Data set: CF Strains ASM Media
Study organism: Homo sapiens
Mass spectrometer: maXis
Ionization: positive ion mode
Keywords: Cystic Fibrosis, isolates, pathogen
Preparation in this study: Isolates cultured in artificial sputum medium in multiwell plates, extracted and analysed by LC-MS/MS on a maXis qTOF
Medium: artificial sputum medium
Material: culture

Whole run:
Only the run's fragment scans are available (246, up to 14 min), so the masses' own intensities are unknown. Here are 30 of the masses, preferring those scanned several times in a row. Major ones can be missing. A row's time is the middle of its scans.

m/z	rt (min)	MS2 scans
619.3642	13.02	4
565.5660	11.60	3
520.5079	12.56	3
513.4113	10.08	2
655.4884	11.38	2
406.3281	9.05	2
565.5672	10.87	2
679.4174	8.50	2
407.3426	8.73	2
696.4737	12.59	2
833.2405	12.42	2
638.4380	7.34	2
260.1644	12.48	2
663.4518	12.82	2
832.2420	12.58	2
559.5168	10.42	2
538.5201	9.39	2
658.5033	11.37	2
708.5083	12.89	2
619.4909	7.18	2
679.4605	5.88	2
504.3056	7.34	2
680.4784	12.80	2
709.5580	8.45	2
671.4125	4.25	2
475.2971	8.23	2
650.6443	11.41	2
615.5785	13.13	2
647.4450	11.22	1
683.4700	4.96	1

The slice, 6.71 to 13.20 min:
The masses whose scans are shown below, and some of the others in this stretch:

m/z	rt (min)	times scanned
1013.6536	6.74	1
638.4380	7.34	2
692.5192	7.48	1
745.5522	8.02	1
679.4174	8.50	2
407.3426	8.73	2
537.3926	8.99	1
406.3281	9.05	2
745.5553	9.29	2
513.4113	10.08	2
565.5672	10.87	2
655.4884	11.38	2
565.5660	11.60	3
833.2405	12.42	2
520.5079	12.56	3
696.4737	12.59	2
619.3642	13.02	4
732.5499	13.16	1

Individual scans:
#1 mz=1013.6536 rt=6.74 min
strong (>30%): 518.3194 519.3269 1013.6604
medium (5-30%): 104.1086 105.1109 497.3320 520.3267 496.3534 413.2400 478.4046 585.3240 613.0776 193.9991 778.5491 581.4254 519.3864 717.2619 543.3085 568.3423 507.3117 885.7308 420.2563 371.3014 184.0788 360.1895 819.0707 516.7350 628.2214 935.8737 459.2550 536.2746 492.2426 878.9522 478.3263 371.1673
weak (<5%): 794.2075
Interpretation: Probably LPC 16:0, C24H50NO7P, as [2M+Na]+. This ion alone may not settle the call.

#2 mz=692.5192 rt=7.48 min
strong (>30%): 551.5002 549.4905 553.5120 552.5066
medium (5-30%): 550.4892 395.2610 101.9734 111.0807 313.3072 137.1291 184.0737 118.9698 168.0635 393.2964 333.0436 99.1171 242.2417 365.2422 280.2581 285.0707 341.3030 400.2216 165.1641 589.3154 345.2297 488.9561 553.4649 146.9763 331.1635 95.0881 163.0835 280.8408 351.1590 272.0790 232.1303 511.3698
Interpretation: Best ion formula, uncertain: C37H75NO8P+.
Annotated peaks: m/z 551.5002 C35H67O4+; m/z 549.4905 C35H65O4+; m/z 341.3030 C21H41O3+; m/z 184.0737 C5H15NO4P+; m/z 165.1641 C12H21+; m/z 111.0807 C7H11O+; m/z 99.1171 C7H15+

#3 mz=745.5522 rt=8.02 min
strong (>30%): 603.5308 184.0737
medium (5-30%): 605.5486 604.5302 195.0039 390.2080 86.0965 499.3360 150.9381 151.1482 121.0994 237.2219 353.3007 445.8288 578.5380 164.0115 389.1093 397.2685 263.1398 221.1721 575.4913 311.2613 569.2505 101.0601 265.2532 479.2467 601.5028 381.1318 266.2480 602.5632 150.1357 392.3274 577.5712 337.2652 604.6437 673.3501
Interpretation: Best ion formula, uncertain: C40H78N2O8P+. Class: Glycerophospholipids.
Annotated peaks: m/z 604.5302 C38H70NO4+; m/z 392.3274 C21H47NO3P+; m/z 266.2480 C17H32NO+; m/z 265.2532 C18H33O+; m/z 237.2219 C16H29O+; m/z 184.0737 C5H15NO4P+; m/z 164.0115 C4H7NO4P+; m/z 151.1482 C11H19+; m/z 101.0601 C5H9O2+; m/z 86.0965 C5H12N+

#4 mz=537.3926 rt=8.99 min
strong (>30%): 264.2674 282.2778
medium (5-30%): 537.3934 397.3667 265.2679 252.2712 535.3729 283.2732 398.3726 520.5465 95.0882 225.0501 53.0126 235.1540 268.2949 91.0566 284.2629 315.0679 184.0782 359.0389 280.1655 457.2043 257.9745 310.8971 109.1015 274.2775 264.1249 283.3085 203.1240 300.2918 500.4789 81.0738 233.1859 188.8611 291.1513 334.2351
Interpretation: Small ions: 109.1015 C8H13+, 53.0126 C2HN2+.

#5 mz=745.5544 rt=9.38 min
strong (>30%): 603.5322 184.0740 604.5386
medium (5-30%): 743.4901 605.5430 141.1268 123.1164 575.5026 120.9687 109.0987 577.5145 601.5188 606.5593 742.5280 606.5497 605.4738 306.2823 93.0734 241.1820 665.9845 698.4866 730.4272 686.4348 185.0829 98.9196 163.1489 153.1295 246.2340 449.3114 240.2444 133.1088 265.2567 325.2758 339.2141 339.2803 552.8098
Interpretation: Best ion formula, uncertain: C40H78N2O8P+. This scan alone may not settle the call.

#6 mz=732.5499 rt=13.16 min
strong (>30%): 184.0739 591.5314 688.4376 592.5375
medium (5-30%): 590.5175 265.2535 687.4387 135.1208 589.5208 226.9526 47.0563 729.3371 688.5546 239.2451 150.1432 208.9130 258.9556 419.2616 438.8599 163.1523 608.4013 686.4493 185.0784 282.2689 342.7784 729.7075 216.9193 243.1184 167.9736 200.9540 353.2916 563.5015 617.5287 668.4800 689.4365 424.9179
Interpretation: Best ion formula, uncertain: C40H79NO8P+.

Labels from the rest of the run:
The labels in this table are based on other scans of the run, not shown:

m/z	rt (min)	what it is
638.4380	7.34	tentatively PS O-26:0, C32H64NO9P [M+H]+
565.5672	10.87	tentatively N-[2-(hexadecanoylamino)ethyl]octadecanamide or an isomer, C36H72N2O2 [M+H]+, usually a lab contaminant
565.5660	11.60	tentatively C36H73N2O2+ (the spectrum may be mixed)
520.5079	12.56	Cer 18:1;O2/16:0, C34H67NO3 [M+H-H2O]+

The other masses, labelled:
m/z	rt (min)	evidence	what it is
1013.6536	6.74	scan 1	likely LPC 16:0, C24H50NO7P [2M+Na]+
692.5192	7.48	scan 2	tentatively C37H75NO8P+
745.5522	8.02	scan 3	tentatively C40H78N2O8P+
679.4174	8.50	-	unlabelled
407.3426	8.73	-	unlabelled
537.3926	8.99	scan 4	unlabelled
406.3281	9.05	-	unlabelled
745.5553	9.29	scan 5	tentatively C40H78N2O8P+
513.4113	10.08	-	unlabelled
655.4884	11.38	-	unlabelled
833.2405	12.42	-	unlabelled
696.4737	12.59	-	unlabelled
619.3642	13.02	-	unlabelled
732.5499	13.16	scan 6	tentatively C40H79NO8P+